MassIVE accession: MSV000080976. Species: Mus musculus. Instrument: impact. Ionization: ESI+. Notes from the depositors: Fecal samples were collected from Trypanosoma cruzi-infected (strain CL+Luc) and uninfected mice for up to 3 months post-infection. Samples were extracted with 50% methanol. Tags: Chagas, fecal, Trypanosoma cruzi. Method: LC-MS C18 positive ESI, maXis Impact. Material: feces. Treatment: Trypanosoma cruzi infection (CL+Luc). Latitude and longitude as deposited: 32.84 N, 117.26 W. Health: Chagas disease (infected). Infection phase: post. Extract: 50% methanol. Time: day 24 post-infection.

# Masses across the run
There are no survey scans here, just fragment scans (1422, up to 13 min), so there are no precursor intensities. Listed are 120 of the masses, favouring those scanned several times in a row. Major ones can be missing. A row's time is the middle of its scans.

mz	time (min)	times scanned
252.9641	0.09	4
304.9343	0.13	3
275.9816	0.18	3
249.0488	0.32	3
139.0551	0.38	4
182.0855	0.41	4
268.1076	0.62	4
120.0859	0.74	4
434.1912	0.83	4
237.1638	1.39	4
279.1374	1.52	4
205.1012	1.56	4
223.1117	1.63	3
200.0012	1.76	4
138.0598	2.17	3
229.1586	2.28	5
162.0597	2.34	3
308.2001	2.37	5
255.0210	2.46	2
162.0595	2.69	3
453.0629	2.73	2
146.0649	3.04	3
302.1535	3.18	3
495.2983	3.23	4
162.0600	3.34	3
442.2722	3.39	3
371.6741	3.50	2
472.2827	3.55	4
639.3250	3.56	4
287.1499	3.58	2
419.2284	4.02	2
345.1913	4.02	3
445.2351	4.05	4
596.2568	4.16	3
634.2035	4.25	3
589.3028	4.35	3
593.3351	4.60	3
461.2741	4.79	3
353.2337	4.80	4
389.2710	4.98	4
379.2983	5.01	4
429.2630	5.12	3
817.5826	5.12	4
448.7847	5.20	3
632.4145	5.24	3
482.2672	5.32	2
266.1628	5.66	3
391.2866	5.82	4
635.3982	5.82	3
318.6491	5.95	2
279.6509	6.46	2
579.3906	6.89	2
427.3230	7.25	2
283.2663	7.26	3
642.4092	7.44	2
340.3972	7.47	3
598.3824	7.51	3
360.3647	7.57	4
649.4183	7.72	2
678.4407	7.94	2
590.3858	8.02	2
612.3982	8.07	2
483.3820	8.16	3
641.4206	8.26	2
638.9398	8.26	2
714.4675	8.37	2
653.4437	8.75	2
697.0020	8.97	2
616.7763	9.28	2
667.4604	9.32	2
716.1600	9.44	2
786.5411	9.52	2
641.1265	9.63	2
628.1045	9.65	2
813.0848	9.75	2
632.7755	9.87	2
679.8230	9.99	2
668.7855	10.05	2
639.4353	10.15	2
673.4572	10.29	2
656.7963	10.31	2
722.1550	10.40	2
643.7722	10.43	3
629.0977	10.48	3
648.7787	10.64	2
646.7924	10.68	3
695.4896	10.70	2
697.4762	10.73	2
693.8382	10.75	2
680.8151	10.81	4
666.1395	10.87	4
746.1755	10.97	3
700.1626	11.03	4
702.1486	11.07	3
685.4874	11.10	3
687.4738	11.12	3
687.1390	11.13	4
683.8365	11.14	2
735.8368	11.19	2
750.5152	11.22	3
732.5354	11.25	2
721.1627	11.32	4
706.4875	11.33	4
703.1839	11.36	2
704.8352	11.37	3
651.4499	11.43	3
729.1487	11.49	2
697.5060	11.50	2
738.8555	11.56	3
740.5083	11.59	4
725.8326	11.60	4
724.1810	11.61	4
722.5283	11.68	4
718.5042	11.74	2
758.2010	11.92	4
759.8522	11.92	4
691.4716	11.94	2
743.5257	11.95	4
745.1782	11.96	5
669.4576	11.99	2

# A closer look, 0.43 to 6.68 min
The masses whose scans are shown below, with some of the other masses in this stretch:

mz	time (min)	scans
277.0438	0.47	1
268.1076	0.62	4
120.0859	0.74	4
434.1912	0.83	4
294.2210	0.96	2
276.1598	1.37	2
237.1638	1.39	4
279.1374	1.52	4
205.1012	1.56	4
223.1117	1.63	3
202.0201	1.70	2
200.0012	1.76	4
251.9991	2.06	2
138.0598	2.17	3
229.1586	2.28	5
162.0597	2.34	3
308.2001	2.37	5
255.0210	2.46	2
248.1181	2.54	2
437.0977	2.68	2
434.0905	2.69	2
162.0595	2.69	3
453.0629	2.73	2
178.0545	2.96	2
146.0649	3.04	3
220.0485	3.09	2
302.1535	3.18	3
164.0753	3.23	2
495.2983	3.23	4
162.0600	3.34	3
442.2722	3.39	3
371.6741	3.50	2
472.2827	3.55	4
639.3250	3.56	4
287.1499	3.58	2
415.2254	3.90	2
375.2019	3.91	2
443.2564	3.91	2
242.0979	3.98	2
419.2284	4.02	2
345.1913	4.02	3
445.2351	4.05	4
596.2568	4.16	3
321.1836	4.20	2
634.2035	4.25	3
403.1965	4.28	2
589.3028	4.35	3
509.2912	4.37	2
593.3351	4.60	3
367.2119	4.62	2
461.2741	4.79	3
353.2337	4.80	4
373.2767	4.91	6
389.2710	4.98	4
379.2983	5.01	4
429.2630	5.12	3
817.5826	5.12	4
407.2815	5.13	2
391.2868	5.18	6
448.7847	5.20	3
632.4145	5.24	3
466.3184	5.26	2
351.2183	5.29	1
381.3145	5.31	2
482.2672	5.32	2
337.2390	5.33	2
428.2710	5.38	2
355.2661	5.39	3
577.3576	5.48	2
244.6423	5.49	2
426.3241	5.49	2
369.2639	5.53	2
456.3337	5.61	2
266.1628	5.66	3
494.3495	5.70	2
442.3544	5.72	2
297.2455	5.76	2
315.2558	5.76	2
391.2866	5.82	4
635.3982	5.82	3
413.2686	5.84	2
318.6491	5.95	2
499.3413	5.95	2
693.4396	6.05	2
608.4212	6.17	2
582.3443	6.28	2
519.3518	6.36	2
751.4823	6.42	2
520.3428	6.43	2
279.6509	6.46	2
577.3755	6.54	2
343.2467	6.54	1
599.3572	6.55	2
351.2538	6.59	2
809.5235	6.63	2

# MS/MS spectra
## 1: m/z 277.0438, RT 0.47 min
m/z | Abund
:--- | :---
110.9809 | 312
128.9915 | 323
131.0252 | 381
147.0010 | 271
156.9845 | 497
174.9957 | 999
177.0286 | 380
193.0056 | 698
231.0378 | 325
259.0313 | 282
Losses from the precursor: CH2O2 to 231.0378.

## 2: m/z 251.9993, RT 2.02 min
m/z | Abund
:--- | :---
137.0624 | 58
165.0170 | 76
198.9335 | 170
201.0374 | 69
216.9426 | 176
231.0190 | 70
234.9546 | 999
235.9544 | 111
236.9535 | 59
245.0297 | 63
Reads as inorganic or metal-containing ion.

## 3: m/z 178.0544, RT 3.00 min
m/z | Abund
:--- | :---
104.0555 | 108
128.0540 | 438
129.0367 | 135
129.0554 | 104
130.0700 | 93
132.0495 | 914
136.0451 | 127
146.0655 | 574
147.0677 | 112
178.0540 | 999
Ion C6H12NO3S+, likely [M+H]+ of C6H11NO3S; structure open.

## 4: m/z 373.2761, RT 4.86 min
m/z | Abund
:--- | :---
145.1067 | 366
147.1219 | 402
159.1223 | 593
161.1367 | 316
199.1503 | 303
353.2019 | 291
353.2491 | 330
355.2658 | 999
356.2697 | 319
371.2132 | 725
Ion formula C24H37O3+; adduct and structure open. Some main peaks are unassigned, so the spectrum may be mixed.

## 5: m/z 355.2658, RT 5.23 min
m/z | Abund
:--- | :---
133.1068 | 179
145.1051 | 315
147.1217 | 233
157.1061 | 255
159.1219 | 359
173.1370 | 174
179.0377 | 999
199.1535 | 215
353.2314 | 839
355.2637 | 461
Ion C24H35O2+, likely [M+H-2H2O]+ of C24H38O4; structure open. Some main peaks are unassigned, so the spectrum may be mixed.

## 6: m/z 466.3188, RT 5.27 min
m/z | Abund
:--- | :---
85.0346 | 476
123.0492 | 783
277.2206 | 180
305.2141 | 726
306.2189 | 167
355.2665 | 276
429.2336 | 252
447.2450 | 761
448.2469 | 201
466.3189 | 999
Ion C26H44NO6+, likely [M+H]+ of C26H43NO6; structure open.

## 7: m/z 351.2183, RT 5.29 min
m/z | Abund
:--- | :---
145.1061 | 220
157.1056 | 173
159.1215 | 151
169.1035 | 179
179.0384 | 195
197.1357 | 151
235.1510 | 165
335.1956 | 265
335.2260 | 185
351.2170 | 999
Best ion formula, uncertain: C20H31O5+.

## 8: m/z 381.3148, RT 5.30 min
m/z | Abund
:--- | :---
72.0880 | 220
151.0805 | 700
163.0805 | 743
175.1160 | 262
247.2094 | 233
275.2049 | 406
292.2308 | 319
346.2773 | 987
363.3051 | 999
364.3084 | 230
Best ion formula, uncertain: C22H41N2O3+. This scan alone may not settle the call. Some main peaks are unassigned, so the spectrum may be mixed.

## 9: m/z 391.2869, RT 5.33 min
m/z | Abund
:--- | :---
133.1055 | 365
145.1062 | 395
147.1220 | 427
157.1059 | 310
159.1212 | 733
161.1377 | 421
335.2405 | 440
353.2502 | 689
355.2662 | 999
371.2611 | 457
Ion formula C24H39O4+; adduct and structure open. This scan alone may not settle the call. Some main peaks are unassigned, so the spectrum may be mixed.

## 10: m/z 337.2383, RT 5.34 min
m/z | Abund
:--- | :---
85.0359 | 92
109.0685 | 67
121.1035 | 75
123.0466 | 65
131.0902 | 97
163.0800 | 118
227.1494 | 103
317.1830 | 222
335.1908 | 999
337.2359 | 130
Best ion formula, uncertain: C20H33O4+. The call may need more than this one scan. Some main peaks are unassigned, so the spectrum may be mixed.

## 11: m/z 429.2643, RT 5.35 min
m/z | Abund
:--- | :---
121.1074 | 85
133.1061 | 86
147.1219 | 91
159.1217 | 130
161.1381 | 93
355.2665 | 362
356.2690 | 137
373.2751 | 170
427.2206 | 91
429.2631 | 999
Best ion formula, uncertain: C24H38NaO5+.

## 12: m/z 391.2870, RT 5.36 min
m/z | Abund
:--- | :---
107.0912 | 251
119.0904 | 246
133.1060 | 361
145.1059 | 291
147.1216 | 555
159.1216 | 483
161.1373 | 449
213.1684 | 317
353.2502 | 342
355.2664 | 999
Ion formula C24H39O4+; adduct and structure open. This scan alone may not settle the call. Some main peaks are unassigned, so the spectrum may be mixed.

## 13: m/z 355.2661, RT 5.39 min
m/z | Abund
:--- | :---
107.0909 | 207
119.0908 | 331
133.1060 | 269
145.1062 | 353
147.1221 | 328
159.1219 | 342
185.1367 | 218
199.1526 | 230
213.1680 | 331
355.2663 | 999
Ion formula C24H35O2+; adduct and structure open. Some main peaks are unassigned, so the spectrum may be mixed.

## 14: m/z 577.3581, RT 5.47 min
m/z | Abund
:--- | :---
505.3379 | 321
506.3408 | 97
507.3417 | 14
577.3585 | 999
Ion C27H54NaO11+, likely [M+Na]+ of C27H54O11; structure open. Likely class: Organooxygen compounds. Another ion of the same compound would help confirm this.

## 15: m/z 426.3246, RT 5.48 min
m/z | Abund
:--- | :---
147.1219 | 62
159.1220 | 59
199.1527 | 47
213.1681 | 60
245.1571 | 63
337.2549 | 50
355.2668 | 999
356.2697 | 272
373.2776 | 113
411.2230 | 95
Likely cholic acid, CC(CCC(=O)O)C1CCC2C3C(O)CC4CC(O)CCC4(C)C3CC(O)C12C or a close isomer (C24H40O5, [M+NH4]+). Likely class: Steroids and steroid derivatives. This scan alone may not settle the call.
Candidates for C24H40O5 [M+NH4]+, with the chance of each:
- cholic acid, CC(CCC(=O)O)C1CCC2C3C(O)CC4CC(O)CCC4(C)C3CC(O)C12C, p=0.10
- 1,3,12-Trihydroxycholan-24-oic acid, CC(CCC(=O)O)C1CCC2C3CCC4CC(O)CC(O)C4(C)C3CC(O)C12C, p=0.05
- CC(CCC(=O)O)C1CC(O)C2C3CCC4CC(O)CCC4(C)C3C(O)CC12C, p=0.03
- something else, p=0.82
Assigned peaks:
- 337.2549 C24H33O+
- 355.2668 C24H35O2+
- 373.2776 C24H37O3+ (loss of 2 H2O + NH3)

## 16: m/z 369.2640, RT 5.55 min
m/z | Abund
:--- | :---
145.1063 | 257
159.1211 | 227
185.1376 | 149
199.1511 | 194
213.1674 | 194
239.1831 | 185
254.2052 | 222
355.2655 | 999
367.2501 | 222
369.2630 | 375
Ion formula C21H37O5+; adduct and structure open. Another ion of the same compound would help confirm this. Some main peaks are unassigned, so the spectrum may be mixed.

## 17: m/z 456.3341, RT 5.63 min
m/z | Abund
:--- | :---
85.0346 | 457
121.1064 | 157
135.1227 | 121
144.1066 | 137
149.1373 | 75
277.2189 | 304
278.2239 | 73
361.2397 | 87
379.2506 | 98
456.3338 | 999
Best ion formula, uncertain: C25H46NO6+.

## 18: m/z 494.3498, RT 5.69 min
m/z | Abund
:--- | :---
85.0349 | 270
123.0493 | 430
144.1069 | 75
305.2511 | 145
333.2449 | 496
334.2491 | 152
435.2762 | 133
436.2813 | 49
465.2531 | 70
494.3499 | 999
Best ion formula, uncertain: C28H48NO6+.

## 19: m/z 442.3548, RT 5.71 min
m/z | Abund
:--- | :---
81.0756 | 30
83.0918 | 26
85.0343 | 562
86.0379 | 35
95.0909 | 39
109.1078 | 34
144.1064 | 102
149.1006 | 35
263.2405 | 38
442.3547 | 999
Best ion formula, uncertain: C25H48NO5+. This scan alone may not settle the call.

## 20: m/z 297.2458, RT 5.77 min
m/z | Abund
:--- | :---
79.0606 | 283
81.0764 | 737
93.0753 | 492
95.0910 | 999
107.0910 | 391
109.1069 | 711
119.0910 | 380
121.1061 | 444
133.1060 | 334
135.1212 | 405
Best ion formula, uncertain: C18H33O3+. Some main peaks are unassigned, so the spectrum may be mixed.

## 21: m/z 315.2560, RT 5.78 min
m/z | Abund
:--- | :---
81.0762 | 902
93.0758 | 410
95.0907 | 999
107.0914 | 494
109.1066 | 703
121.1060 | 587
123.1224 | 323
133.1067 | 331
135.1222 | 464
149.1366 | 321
Ion C18H35O4+, likely [M+H]+ of C18H34O4; structure open. Some main peaks are unassigned, so the spectrum may be mixed.

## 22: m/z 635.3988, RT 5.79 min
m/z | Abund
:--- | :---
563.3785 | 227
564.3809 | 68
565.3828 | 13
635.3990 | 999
Ion C30H60NaO12+, likely [M+Na]+ of C30H60O12; structure open. Another ion of the same compound would help confirm this.

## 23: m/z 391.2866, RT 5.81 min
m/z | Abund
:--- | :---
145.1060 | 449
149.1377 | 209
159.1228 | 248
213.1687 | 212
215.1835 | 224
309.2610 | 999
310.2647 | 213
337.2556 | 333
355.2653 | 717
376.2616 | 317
Ion formula C24H39O4+; adduct and structure open. This scan alone may not settle the call.

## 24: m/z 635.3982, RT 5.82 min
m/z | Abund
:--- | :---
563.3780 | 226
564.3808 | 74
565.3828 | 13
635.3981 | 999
Ion C30H60NaO12+, likely [M+Na]+ of C30H60O12; structure open. Another ion of the same compound would help confirm this.

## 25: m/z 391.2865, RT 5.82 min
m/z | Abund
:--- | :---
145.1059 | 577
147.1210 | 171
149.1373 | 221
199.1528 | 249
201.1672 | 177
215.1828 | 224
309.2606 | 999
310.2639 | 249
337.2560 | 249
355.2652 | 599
Ion formula C24H39O4+; adduct and structure open. This scan alone may not settle the call.

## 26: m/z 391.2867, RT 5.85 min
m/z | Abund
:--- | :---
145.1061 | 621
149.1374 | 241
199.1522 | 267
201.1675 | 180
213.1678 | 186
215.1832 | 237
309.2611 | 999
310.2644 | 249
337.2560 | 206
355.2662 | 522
Ion formula C24H39O4+; adduct and structure open. This scan alone may not settle the call. Some main peaks are unassigned, so the spectrum may be mixed.

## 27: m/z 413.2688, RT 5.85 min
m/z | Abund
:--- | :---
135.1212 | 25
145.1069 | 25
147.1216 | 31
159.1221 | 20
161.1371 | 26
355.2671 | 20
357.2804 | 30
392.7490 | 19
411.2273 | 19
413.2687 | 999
Ion formula C24H38NaO4+; adduct and structure open.

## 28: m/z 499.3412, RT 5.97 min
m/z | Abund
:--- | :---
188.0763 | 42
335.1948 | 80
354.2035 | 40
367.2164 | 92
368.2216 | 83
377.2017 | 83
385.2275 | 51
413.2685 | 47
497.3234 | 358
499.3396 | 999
Best ion formula, uncertain: C29H48NaO5+. This scan alone may not settle the call.

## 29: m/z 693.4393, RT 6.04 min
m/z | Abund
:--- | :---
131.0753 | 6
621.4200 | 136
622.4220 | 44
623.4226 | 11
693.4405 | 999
Best ion formula, uncertain: C33H66NaO13+. Another ion of the same compound would help confirm this.

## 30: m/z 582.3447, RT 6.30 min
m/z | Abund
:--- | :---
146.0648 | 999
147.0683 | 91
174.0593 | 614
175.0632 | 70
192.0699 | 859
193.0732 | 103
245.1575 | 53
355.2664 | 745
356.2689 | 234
Ion formula C34H48NO7+; adduct and structure open. This scan alone may not settle the call.

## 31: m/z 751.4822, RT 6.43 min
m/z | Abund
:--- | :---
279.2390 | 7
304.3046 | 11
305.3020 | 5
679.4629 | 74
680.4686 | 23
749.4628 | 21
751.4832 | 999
Best ion formula, uncertain: C36H72NaO14+. Another ion of the same compound would help confirm this.

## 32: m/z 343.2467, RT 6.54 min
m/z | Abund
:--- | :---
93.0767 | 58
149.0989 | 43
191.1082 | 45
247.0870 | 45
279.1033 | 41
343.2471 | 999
Best ion formula, uncertain: C19H35O5+. This scan alone may not settle the call.

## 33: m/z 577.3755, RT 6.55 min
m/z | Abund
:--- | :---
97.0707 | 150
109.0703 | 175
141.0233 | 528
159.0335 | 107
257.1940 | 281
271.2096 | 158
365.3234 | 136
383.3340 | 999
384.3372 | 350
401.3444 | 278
Ion C33H53O8+, likely [M+H]+ of C33H52O8; structure open. Likely class: Steroids and steroid derivatives.
Assigned peaks:
- 257.1940 C18H25O+
- 271.2096 C19H27O+
- 365.3234 C27H41+
- 383.3340 C27H43O+
- 401.3444 C27H45O2+

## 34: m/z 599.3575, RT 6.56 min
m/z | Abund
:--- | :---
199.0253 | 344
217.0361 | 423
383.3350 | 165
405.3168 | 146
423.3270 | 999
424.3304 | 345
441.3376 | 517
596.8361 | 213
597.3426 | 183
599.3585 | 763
Comes out with scan 33, and the two masses fit one molecule, C33H52O8, as [M+H]+ there and [M+Na]+ here. The ion is then C33H52NaO8+.
Assigned peaks:
- 199.0253 C8H7O6+
- 217.0361 C8H9O7+
- 383.3350 C27H43O+
- 423.3270 C27H44NaO2+
- 599.3585 C33H52NaO8+ precursor

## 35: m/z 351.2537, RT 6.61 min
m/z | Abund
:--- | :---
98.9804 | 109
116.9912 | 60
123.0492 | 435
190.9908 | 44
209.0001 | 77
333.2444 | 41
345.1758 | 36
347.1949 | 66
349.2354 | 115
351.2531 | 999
Best ion formula, uncertain: C19H36NaO4+. Another ion of the same compound would help confirm this.

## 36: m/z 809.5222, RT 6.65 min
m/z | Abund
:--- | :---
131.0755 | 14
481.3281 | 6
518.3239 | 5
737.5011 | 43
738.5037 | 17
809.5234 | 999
Best ion formula, uncertain: C39H78NaO15+. Another ion of the same compound would help confirm this.
Assigned peaks:
- 737.5011 C36H74NaO13+ (loss of C3H4O2)
- 809.5234 C39H78NaO15+ precursor

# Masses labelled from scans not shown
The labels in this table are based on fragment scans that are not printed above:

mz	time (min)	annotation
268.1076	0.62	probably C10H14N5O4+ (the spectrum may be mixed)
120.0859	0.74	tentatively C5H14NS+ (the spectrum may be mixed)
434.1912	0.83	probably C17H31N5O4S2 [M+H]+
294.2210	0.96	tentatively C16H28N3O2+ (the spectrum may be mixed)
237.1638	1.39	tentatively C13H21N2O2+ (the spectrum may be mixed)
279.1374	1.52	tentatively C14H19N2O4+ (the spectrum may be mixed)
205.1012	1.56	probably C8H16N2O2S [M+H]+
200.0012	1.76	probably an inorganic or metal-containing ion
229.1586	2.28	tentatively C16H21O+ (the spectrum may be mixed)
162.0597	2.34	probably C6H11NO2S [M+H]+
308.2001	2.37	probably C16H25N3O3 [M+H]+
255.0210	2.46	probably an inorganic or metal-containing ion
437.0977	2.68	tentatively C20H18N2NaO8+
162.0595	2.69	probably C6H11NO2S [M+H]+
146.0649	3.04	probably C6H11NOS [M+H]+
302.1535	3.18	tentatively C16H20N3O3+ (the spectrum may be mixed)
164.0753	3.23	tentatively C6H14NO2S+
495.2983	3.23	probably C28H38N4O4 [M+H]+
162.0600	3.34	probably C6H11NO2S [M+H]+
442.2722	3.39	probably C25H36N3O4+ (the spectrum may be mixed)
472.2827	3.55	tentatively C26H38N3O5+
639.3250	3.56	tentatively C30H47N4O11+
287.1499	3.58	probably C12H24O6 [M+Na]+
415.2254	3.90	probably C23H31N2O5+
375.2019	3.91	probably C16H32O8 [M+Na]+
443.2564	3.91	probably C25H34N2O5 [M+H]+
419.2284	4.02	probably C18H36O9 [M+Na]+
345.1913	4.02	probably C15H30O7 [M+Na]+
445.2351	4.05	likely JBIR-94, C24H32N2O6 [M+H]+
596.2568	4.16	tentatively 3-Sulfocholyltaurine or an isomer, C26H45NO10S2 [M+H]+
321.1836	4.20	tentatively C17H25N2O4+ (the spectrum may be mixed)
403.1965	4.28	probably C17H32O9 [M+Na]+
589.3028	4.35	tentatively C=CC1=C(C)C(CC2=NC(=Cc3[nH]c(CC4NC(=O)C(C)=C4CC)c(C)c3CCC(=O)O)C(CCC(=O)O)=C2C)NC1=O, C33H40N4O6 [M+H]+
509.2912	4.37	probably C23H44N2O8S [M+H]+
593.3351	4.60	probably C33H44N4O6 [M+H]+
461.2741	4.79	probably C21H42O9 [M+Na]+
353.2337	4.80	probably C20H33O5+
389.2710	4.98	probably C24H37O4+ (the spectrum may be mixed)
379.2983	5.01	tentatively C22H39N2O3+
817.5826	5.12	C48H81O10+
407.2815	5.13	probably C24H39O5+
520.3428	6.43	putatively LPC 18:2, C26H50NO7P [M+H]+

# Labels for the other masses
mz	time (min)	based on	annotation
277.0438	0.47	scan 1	no label
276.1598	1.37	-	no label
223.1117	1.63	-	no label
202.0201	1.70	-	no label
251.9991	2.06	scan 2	probably an inorganic or metal-containing ion
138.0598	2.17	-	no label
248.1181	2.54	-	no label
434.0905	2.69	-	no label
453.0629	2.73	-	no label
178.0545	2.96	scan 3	probably C6H11NO3S [M+H]+
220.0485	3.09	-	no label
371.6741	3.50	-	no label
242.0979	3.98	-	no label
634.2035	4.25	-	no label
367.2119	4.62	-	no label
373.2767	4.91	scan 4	probably C24H37O3+ (the spectrum may be mixed)
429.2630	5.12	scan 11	tentatively C24H38NaO5+
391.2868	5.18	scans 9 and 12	probably C24H39O4+ (the spectrum may be mixed)
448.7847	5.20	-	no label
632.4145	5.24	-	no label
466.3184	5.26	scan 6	probably C26H43NO6 [M+H]+
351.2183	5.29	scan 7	tentatively C20H31O5+
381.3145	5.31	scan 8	tentatively C22H41N2O3+ (the spectrum may be mixed)
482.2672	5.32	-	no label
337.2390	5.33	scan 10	tentatively C20H33O4+ (the spectrum may be mixed)
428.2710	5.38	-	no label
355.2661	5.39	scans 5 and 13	probably C24H38O4 [M+H-2H2O]+ (the spectrum may be mixed)
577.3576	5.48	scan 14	probably C27H54O11 [M+Na]+
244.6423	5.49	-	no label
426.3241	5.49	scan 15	likely cholic acid or an isomer, C24H40O5 [M+NH4]+
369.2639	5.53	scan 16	probably C21H37O5+ (the spectrum may be mixed)
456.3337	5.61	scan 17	tentatively C25H46NO6+
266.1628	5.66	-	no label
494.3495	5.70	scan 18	tentatively C28H48NO6+
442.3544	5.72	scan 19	tentatively C25H48NO5+
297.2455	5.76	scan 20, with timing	probably [M+H-H2O]+ of the molecule that gives 315.2558 (C18H34O4)
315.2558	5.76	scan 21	probably C18H34O4 [M+H]+ (the spectrum may be mixed)
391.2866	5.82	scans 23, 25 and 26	probably C24H39O4+
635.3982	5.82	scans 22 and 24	probably C30H60O12 [M+Na]+
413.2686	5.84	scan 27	probably C24H38NaO4+
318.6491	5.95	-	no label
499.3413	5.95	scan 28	tentatively C29H48NaO5+
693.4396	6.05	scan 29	tentatively C33H66NaO13+
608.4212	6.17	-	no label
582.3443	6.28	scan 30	probably C34H48NO7+
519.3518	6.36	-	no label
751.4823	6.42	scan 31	tentatively C36H72NaO14+
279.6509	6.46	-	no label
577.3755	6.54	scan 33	probably C33H52O8 [M+H]+
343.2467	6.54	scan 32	tentatively C19H35O5+
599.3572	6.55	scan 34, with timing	probably [M+Na]+ of the molecule that gives 577.3755 (C33H52O8)
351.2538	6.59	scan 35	tentatively C19H36NaO4+
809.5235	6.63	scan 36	tentatively C39H78NaO15+

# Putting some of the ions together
- At 5.76 min, 2 masses probably come from one molecule, C18H34O4: 315.2558 [M+H]+ and 297.2455 [M+H-H2O]+.
- At 6.54 min, 2 masses probably come from one molecule, C33H52O8: 577.3755 [M+H]+ and 599.3572 [M+Na]+.